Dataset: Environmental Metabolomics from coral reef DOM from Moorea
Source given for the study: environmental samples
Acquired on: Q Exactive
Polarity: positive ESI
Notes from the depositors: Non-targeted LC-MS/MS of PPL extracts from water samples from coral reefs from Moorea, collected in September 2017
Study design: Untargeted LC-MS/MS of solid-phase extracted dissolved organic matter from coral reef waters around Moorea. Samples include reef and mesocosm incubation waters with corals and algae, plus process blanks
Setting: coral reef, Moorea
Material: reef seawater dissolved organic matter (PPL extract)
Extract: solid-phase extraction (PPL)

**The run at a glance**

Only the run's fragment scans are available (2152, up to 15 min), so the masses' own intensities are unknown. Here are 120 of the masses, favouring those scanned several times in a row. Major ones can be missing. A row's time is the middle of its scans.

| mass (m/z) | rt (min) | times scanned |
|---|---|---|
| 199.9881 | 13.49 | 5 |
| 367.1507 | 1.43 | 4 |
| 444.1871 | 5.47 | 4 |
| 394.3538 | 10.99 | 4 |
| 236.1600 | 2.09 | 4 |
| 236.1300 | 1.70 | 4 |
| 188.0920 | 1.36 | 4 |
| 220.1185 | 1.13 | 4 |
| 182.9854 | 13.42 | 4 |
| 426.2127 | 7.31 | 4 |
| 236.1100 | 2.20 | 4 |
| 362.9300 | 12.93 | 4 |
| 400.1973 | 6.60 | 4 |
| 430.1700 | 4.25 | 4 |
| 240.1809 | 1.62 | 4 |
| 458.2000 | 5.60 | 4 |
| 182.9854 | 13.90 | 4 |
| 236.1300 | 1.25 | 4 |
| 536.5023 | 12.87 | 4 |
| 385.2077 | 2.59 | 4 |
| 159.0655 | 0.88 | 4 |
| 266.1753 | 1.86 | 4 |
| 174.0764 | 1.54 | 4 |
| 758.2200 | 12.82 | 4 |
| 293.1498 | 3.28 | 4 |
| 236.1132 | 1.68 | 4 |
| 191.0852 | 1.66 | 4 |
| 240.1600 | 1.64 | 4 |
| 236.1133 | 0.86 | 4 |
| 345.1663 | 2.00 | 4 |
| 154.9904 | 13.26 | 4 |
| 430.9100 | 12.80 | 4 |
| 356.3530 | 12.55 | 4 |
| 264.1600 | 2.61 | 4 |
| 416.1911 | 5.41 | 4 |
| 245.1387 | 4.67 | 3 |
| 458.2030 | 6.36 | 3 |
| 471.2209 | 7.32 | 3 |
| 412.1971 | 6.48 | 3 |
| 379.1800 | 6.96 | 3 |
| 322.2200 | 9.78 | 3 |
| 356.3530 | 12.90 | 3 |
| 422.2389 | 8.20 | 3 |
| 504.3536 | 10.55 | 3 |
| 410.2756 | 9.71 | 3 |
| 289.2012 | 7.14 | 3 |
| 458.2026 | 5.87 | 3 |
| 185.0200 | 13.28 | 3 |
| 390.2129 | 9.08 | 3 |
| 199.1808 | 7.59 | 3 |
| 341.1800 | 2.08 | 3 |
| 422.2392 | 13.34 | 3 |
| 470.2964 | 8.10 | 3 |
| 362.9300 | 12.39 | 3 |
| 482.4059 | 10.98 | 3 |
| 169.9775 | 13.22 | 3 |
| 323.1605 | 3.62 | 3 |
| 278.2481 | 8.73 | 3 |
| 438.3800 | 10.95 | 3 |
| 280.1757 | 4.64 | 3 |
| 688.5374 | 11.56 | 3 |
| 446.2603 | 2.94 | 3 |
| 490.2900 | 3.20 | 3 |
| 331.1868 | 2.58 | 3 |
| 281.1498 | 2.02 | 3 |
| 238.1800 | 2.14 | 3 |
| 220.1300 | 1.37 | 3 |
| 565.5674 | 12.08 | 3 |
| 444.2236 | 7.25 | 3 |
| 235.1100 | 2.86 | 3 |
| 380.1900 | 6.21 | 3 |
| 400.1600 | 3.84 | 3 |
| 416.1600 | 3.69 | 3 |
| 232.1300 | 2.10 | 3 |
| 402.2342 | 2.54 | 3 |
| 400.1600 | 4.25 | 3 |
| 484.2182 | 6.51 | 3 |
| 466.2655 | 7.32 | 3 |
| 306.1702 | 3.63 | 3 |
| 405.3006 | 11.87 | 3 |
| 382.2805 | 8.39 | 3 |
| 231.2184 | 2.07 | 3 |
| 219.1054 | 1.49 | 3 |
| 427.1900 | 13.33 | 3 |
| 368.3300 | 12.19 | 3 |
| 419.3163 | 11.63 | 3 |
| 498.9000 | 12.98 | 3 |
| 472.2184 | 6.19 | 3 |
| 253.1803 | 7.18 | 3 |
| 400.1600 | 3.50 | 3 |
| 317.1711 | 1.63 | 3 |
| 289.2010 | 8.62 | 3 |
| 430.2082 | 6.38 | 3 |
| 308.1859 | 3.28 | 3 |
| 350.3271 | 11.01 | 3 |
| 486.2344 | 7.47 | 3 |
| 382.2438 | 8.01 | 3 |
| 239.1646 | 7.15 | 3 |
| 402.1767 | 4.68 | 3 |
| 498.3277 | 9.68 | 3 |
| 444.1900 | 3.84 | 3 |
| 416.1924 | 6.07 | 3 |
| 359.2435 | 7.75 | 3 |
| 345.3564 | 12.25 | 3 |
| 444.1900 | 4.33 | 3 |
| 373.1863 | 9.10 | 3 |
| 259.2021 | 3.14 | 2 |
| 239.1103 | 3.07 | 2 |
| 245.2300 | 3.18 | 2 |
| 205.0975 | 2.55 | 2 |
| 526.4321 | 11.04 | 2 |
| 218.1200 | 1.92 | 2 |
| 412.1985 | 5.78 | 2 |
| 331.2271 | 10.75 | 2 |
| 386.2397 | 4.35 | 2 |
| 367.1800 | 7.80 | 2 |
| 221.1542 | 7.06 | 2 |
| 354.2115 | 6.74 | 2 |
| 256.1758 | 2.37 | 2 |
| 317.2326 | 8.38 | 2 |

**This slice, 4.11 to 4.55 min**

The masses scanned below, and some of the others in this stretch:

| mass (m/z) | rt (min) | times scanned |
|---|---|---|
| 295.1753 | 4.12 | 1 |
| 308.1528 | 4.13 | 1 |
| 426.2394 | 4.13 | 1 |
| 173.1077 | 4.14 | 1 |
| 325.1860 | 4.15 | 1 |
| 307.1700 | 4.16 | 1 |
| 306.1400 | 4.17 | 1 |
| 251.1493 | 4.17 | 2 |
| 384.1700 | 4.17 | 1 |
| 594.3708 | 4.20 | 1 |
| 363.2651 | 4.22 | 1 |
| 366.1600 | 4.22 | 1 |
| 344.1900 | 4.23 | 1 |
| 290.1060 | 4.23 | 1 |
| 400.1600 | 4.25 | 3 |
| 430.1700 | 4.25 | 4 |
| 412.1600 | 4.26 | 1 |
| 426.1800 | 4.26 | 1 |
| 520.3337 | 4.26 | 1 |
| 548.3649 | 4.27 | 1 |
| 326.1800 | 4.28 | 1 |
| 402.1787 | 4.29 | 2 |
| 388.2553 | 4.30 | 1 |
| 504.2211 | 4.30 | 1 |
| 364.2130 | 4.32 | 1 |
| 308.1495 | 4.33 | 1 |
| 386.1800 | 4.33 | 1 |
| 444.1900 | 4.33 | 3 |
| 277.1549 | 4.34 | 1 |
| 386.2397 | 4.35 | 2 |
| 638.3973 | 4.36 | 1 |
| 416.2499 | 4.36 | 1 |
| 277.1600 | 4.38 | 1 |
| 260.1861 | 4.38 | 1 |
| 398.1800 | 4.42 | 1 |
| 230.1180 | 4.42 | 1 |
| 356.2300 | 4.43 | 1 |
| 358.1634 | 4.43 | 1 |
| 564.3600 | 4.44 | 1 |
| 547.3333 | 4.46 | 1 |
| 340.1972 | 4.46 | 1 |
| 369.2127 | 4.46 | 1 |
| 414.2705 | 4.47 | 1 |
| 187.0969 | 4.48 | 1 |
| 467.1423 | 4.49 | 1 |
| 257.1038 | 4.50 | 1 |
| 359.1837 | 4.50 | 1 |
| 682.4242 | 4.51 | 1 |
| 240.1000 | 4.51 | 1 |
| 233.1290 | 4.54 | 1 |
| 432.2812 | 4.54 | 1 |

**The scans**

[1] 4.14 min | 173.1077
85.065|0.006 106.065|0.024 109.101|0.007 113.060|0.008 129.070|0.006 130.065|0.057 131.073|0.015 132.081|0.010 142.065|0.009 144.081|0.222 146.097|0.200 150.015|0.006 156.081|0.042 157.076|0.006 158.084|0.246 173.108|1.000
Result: The ion is C11H13N2+. Confidence 1.00.
Peak formulas, by exact mass:
106.065 C7H8N+ (C4H5N lost)
130.065 C9H8N+ (C2H5N lost)
132.081 C9H10N+ (C2H3N lost)
144.081 C10H10N+ (CH3N lost)
146.097 C10H12N+ (HCN lost)
156.081 C11H10N+ (NH3 lost)
158.084 C10H10N2+•
173.108 C11H13N2+ precursor

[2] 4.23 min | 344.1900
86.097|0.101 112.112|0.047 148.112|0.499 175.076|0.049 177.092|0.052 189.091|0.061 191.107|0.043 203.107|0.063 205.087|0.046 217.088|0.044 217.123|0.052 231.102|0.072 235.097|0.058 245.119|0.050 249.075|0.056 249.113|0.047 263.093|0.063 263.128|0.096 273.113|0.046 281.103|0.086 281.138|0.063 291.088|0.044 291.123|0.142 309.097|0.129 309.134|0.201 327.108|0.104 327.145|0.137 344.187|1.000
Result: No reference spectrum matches. No formula scored well. Low-mass fragments fit 148.112 C10H14N+, 112.112 C7H14N+, 86.097 C5H12N+. Often a marker: 86.097 (leucine or isoleucine immonium); isomers are possible.

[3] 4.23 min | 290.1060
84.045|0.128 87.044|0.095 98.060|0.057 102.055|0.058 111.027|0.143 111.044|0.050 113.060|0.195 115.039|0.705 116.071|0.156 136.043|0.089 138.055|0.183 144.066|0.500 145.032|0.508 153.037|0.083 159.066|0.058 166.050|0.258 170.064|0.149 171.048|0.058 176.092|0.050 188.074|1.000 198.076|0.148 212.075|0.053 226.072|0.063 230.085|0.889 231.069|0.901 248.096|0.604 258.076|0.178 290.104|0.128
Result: Likely formula C12H19NO5S ([M+H]+, ion C12H20NO5S+). Confidence 0.93. Class: Carboxylic acids and derivatives.
Peak formulas, by exact mass:
84.045 C4H6NO+
87.044 C4H7O2+
98.060 C5H8NO+ (C7H12O4S lost)
102.055 C4H8NO2+ (C8H12O3S lost)
111.027 C6H7S+ (C6H13NO5 lost)
111.044 C6H7O2+ (C6H13NO3S lost)
113.060 C6H9O2+ (C6H11NO3S lost)
115.039 C5H7O3+ (C7H13NO2S lost)
116.071 C5H10NO2+ (C7H10O3S lost)
136.043 C4H10NO2S+ (C8H10O3 lost)
138.055 C7H8NO2+ (C5H12O3S lost)
144.066 C6H10NO3+ (C6H10O2S lost)
145.032 C6H9O2S+ (C6H11NO3 lost)
153.037 C8H9OS+ (C4H11NO4 lost)
159.066 C7H11O4+ (C5H9NOS lost)
166.050 C8H8NO3+
170.064 C8H12NOS+ (C4H8O4 lost)
171.048 C8H11O2S+ (C4H9NO3 lost)
176.092 C7H14NO4+ (C5H6OS lost)
188.074 C8H14NO2S+ (C4H6O3 lost)
198.076 C9H12NO4+ (C3H8OS lost)
212.075 C10H14NO2S+ (C2H6O3 lost)
226.072 C10H12NO5+
230.085 C10H16NO3S+ (C2H4O2 lost)
231.069 C10H15O4S+ (C2H5NO lost)
248.096 C10H18NO4S+ (C2H2O lost)
290.104 C12H20NO5S+ precursor

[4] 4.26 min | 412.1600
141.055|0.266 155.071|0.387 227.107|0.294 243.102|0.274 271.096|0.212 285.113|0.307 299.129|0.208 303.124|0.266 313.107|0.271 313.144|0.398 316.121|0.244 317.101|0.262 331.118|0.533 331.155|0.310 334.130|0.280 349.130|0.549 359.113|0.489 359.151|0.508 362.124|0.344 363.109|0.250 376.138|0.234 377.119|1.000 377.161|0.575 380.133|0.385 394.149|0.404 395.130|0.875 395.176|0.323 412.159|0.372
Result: The ion is C19H26NO9+. Confidence 0.95.
Peak formulas, by exact mass:
141.055 C7H9O3+
155.071 C8H11O3+
227.107 C15H15O2+ (C4H11NO7 lost)
243.102 C15H15O3+ (C4H11NO6 lost)
271.096 C16H15O4+
285.113 C17H17O4+
299.129 C18H19O4+
303.124 C17H19O5+ (C2H7NO4 lost)
313.107 C18H17O5+
331.118 C18H19O6+
349.130 C18H21O7+ (CH5NO2 lost)
359.113 C19H19O7+ (2 H2O + NH3 lost)
362.124 C18H20NO7+
363.109 C18H19O8+
412.159 C19H26NO9+ precursor

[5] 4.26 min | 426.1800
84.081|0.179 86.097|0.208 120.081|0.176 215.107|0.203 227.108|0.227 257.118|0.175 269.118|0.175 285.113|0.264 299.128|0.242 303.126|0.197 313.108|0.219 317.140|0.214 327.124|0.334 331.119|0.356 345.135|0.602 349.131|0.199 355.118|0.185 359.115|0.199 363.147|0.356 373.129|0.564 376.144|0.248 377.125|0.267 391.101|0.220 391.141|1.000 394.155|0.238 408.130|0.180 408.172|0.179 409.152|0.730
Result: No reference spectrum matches. No formula scored well. Mass differences fit CH4O to 394.155. Low-mass fragments fit 120.081 C8H10N+, 86.097 C5H12N+, 84.081 C5H10N+. Often a marker: 120.081 (phenylalanine immonium), 86.097 (leucine or isoleucine immonium), 84.081 (lysine or pipecolate immonium); isomers are possible.

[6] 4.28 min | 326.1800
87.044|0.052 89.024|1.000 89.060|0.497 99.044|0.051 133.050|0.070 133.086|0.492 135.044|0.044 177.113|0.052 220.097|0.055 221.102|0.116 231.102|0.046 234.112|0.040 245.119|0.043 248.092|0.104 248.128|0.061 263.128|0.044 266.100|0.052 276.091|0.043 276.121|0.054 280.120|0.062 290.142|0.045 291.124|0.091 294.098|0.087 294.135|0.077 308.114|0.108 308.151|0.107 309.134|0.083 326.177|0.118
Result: [M+NH4]+ of C13H24O8; best candidate, uncertain: 1,3,6,9,12,15,18-heptaoxacycloicosan-2-one, O=C1OCCOCCOCCOCCOCCOCCO1. Confidence 0.68.
Peak formulas, by exact mass:
87.044 C4H7O2+
89.024 C3H5O3+
89.060 C4H9O2+
99.044 C5H7O2+
133.050 C5H9O4+ (C8H19NO4 lost)
133.086 C6H13O3+ (C7H15NO5 lost)
135.044 C8H7O2+
177.113 C8H17O4+ (C5H11NO4 lost)
221.102 C9H17O6+ (C4H11NO2 lost)
Structure candidates for C13H24O8 [M+NH4]+, most likely first:
0.68 1,3,6,9,12,15,18-heptaoxacycloicosan-2-one, O=C1OCCOCCOCCOCCOCCOCCO1
0.32 none of these

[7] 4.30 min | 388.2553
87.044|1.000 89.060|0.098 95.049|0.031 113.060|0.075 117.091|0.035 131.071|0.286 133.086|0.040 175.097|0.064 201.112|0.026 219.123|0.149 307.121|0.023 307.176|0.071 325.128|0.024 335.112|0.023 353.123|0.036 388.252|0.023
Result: [M+NH4]+ of C16H34O9; best candidate, uncertain: Octaethylene glycol, OCCOCCOCCOCCOCCOCCOCCOCCO. Confidence 0.59.
Peak formulas, by exact mass:
87.044 C4H7O2+
89.060 C4H9O2+
113.060 C6H9O2+
131.071 C6H11O3+
133.086 C6H13O3+
175.097 C8H15O4+
307.176 C14H27O7+
388.252 C16H38NO9+ precursor
Structure candidates for C16H34O9 [M+NH4]+, most likely first:
0.59 Octaethylene glycol, OCCOCCOCCOCCOCCOCCOCCOCCO
0.41 none of these

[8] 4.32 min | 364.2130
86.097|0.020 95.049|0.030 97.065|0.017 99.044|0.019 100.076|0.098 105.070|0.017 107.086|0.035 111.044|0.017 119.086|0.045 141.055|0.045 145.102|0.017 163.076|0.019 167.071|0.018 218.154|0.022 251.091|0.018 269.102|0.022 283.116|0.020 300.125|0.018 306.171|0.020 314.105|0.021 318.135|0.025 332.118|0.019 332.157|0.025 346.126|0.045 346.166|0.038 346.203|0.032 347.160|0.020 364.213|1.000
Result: The ion is C20H30NO5+. Confidence 0.97.
Peak formulas, by exact mass:
86.097 C5H12N+
95.049 C6H7O+
97.065 C6H9O+
99.044 C5H7O2+
100.076 C5H10NO+
105.070 C8H9+
107.086 C8H11+
111.044 C6H7O2+
119.086 C9H11+
141.055 C7H9O3+
145.102 C11H13+
163.076 C10H11O2+
167.071 C9H11O3+ (C11H19NO2 lost)
218.154 C14H20NO+ (C6H10O4 lost)
251.091 C13H15O5+ (C7H15N lost)
306.171 C17H24NO4+ (C3H6O lost)
364.213 C20H30NO5+ precursor

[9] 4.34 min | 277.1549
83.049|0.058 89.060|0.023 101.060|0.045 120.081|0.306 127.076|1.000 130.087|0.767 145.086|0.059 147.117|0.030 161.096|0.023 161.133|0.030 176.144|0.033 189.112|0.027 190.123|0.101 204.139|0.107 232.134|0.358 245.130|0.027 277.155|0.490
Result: Ion formula probably C15H21N2O3+. This scan alone may not settle the call. Confidence 0.71.
Peak formulas, by exact mass:
83.049 C5H7O+ (C10H14N2O2 lost)
101.060 C5H9O2+ (C10H12N2O lost)
120.081 C8H10N+ (C7H11NO3 lost)
127.076 C7H11O2+ (C8H10N2O lost)
130.087 C6H12NO2+ (C9H9NO lost)
145.086 C7H13O3+ (C8H8N2 lost)
190.123 C12H16NO+ (C3H5NO2 lost)
204.139 C13H18NO+ (C2H3NO2 lost)
232.134 C14H18NO2+ (CH3NO lost)
277.155 C15H21N2O3+ precursor

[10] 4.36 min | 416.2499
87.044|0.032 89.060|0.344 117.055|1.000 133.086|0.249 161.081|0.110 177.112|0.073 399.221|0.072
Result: [M+NH4]+ of C17H34O10; a weak lead is COC(=O)COCCOCCOCCOCCOCCOCCOCCO or something close to it. Confidence 0.52. Class: Carboxylic acids and derivatives.
Peak formulas, by exact mass:
89.060 C4H9O2+
117.055 C5H9O3+
133.086 C6H13O3+
161.081 C7H13O4+
177.112 C8H17O4+
Structure candidates for C17H34O10 [M+NH4]+, most likely first:
0.38 COC(=O)COCCOCCOCCOCCOCCOCCOCCO
0.62 none of these

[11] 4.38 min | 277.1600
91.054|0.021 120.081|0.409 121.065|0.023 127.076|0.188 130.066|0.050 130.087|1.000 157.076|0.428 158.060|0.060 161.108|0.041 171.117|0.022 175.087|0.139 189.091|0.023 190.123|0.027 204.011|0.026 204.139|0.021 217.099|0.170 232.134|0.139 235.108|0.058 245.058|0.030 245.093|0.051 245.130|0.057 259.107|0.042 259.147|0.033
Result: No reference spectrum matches. No formula scored well. Low-mass fragments fit 130.087 C6H12NO2+, 127.076 C7H11O2+.

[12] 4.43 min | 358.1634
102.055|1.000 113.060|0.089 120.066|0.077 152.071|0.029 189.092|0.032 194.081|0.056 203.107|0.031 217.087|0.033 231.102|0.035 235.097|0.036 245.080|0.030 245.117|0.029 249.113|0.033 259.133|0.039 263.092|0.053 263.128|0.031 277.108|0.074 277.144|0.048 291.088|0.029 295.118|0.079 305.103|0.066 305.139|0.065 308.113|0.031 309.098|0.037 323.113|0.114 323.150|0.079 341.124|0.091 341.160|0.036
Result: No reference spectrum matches. No formula scored well. Low-mass fragments fit 120.066 C4H10NO3+, 113.060 C6H9O2+, 102.055 C4H8NO2+.

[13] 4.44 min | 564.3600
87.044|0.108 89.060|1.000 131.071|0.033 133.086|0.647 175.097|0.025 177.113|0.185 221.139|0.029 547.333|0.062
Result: [M+NH4]+, C24H50O13, OCCOCCOCCOCCOCCOCCOCCOCCOCCOCCOCCOCCO, dodecaethylene glycol [level 2].
Peak formulas, by exact mass:
87.044 C4H7O2+
89.060 C4H9O2+ from *CCOCCO
131.071 C6H11O3+
133.086 C6H13O3+ from *CCOCCOCCO
175.097 C8H15O4+
177.113 C8H17O4+ from *CCOCCOCCOCCO
221.139 C10H21O5+ from *CCOCCOCCOCCOCCO
547.333 C24H51O13+ (NH3 lost)

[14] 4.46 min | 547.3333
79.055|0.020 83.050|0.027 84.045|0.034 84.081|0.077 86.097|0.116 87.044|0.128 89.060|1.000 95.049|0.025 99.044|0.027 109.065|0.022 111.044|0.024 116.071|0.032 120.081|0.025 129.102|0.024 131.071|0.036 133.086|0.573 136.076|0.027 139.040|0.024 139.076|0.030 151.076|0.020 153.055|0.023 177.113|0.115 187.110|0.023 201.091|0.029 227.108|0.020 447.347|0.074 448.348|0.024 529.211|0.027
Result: Comes out with scan 13, and together they fit one molecule, C24H50O13, as [M+NH4]+ there and [M+H]+ here. From this scan alone: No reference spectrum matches. No formula scored well. Low-mass fragments fit 133.086 C6H13O3+, 89.060 C4H9O2+, 87.044 C4H7O2+, 86.097 C5H12N+, 84.081 C5H10N+. Often a marker: 133.086 (polyethylene glycol unit), 89.060 (polyethylene glycol unit); isomers are possible.

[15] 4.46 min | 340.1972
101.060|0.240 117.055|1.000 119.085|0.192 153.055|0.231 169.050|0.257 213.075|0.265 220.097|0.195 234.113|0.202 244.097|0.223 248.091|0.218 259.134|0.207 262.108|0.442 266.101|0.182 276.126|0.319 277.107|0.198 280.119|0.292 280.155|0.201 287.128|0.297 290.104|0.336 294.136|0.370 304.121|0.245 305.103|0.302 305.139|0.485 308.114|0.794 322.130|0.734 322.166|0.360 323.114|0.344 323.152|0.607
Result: Ion formula probably C14H30NO8+. This scan alone may not settle the call. Much of the strong signal is not assigned to this ion.

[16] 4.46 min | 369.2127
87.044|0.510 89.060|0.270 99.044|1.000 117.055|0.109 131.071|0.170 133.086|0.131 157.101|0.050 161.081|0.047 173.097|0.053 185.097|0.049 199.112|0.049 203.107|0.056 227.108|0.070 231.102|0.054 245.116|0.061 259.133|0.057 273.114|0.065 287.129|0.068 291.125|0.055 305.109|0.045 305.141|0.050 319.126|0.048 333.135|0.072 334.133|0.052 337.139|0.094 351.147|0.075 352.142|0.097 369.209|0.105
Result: [M+H]+ of C16H32O9; a weak lead is COC(=O)CCOCCOCCOCCOCCOCCOCCO or something close to it. Confidence 0.51.
Peak formulas, by exact mass:
87.044 C4H7O2+
89.060 C4H9O2+
99.044 C5H7O2+
117.055 C5H9O3+
131.071 C6H11O3+
133.086 C6H13O3+
157.101 C12H13+
161.081 C7H13O4+
173.097 C12H13O+
185.097 C13H13O+
199.112 C14H15O+
369.209 C16H33O9+ precursor
Structure candidates for C16H32O9 [M+H]+, most likely first:
0.27 COC(=O)CCOCCOCCOCCOCCOCCOCCO
0.73 none of these

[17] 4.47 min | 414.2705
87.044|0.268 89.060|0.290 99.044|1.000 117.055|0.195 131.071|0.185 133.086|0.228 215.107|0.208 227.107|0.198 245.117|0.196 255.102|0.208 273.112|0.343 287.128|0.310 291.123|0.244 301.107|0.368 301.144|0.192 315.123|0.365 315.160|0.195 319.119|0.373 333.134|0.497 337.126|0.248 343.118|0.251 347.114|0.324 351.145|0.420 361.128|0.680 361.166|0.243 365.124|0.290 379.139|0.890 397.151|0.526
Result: The ion is C18H40NO9+. This scan alone may not settle the call. Much of the strong signal is not assigned to this ion.

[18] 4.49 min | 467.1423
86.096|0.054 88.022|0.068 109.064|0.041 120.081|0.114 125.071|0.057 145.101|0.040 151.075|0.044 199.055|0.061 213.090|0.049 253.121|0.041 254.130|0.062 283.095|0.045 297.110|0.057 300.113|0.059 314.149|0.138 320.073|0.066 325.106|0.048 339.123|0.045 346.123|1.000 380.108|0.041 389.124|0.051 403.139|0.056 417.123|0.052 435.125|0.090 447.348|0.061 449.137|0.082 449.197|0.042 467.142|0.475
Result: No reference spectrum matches. Formula candidates: C20H27N4O5S2+, score 0.24. Low-mass fragments fit 125.071 C6H9N2O+, 120.081 C8H10N+, 86.096 C5H12N+.

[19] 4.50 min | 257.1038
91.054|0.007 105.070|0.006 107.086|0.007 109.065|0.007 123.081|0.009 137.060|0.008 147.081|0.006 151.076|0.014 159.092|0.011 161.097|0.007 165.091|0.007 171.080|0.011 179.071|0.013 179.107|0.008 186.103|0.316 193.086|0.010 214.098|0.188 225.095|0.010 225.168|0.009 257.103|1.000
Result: [M+H]+ of C13H12N4O2, probably Lumiflavin, Cc1cc2nc3c(O)nc(=O)nc-3n(C)c2cc1C. Confidence 0.80. Class: Pteridines and derivatives.
Peak formulas, by exact mass:
151.076 C9H11O2+ (C4H2N4 lost)
186.103 C11H12N3+ (C2HNO2 lost)
214.098 C12H12N3O+ (HNCO lost)
257.103 C13H13N4O2+ precursor
Structure candidates for C13H12N4O2 [M+H]+, most likely first:
0.80 Lumiflavin, Cc1cc2nc3c(O)nc(=O)nc-3n(C)c2cc1C
0.20 none of these

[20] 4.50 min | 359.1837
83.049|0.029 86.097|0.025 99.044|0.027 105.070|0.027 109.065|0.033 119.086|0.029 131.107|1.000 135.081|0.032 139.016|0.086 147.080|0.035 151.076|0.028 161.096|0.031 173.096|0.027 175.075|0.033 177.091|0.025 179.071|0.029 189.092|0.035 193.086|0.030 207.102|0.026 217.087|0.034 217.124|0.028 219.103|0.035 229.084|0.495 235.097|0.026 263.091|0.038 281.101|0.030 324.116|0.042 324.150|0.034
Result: Ion formula probably C19H28NaO5+. This scan alone may not settle the call. Confidence 0.77.
Peak formulas, by exact mass:
131.107 C7H15O2+
229.084 C12H14NaO3+ (C7H14O2 lost)

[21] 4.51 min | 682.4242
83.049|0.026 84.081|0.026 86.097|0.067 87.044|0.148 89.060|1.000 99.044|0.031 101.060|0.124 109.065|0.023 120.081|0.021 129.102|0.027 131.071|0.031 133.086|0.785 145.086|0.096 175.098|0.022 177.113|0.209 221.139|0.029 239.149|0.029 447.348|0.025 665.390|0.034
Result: Likely formula C29H60O16 ([M+NH4]+, ion C29H64NO16+). Confidence 0.78.
Peak formulas, by exact mass:
87.044 C4H7O2+
89.060 C4H9O2+
101.060 C5H9O2+
133.086 C6H13O3+
145.086 C7H13O3+
177.113 C8H17O4+
Structure candidates for C29H60O16 [M+NH4]+, most likely first:
0.09 OCCOCCOCCOCCOCCOCCOCCOCC(O)COCCOCCOCCOCCOCCOCCO (in silico)
0.05 COC(O)COCCOCCOCCOCCOCCOCCOCCOCCOCCOCCOCCOCCOCCO
0.03 OCCOCCOCCOCCOCCOCCOCC(O)CC(O)COCCOCCOCCOCCOCCOCCO (in silico)
0.83 none of these

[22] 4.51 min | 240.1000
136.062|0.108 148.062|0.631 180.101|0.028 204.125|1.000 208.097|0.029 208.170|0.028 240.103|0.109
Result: The ion is C10H19KNO3+. Another ion of the same compound would help confirm this. Much of the strong signal is not assigned to this ion.

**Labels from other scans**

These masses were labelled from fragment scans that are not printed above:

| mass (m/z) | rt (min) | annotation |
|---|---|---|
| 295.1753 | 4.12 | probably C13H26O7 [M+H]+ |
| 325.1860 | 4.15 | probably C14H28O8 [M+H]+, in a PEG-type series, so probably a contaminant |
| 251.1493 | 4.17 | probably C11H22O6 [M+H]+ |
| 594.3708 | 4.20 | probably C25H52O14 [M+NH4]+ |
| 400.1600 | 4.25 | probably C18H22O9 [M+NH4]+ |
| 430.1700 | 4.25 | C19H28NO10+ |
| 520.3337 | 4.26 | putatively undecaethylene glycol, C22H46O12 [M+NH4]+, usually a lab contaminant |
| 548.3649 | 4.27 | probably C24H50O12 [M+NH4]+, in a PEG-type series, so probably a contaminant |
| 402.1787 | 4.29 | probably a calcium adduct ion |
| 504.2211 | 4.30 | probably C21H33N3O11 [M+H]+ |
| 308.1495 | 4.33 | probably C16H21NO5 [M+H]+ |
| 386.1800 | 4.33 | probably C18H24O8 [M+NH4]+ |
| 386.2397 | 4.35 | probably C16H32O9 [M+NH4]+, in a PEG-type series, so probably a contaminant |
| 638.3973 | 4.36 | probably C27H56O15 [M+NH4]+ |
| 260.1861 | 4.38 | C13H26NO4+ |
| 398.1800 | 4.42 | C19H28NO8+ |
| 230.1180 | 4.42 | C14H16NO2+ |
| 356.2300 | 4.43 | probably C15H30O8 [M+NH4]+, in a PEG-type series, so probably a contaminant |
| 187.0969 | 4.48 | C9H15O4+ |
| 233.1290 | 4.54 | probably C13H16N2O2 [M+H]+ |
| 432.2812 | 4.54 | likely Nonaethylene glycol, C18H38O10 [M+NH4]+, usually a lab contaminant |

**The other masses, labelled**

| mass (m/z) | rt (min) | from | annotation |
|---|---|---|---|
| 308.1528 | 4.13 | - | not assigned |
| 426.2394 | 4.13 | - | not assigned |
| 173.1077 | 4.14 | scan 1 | C11H13N2+ |
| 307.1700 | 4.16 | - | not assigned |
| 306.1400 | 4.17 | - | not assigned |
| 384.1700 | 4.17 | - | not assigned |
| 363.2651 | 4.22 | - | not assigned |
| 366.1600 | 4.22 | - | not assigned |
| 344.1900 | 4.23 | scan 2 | not assigned |
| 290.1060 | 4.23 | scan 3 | probably C12H19NO5S [M+H]+ |
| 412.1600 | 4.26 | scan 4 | C19H26NO9+ |
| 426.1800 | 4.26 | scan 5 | not assigned |
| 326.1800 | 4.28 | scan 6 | tentatively 1,3,6,9,12,15,18-heptaoxacycloicosan-2-one, C13H24O8 [M+NH4]+, usually a lab contaminant |
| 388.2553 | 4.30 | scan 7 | tentatively Octaethylene glycol, C16H34O9 [M+NH4]+, usually a lab contaminant |
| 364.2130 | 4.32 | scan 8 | C20H30NO5+ |
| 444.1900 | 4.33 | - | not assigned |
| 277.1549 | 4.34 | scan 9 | tentatively C15H21N2O3+ |
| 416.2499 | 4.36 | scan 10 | tentatively COC(=O)COCCOCCOCCOCCOCCOCCOCCO or an isomer, C17H34O10 [M+NH4]+, usually a lab contaminant |
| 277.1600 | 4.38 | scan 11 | not assigned |
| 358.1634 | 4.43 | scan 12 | not assigned |
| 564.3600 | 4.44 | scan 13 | putatively dodecaethylene glycol, C24H50O13 [M+NH4]+, usually a lab contaminant |
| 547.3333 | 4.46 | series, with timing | probably [M+H]+ of the molecule that gives 564.3600 (putatively dodecaethylene glycol), usually a lab contaminant |
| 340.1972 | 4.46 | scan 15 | tentatively C14H30NO8+ (the spectrum may be mixed) |
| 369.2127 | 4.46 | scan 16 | tentatively COC(=O)CCOCCOCCOCCOCCOCCOCCO or an isomer, C16H32O9 [M+H]+, usually a lab contaminant |
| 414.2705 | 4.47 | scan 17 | probably C18H40NO9+ (the spectrum may be mixed) |
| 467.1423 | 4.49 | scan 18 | not assigned |
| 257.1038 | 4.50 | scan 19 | likely Lumiflavin, C13H12N4O2 [M+H]+ |
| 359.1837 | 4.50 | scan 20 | tentatively C19H28NaO5+ |
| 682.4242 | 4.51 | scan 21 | probably C29H60O16 [M+NH4]+ |
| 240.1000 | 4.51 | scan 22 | probably C10H19KNO3+ (the spectrum may be mixed) |

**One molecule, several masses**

- At 4.44 min, 2 masses probably come from one molecule, putatively dodecaethylene glycol (C24H50O13), usually a lab contaminant: 564.3600 [M+NH4]+ and 547.3333 [M+H]+.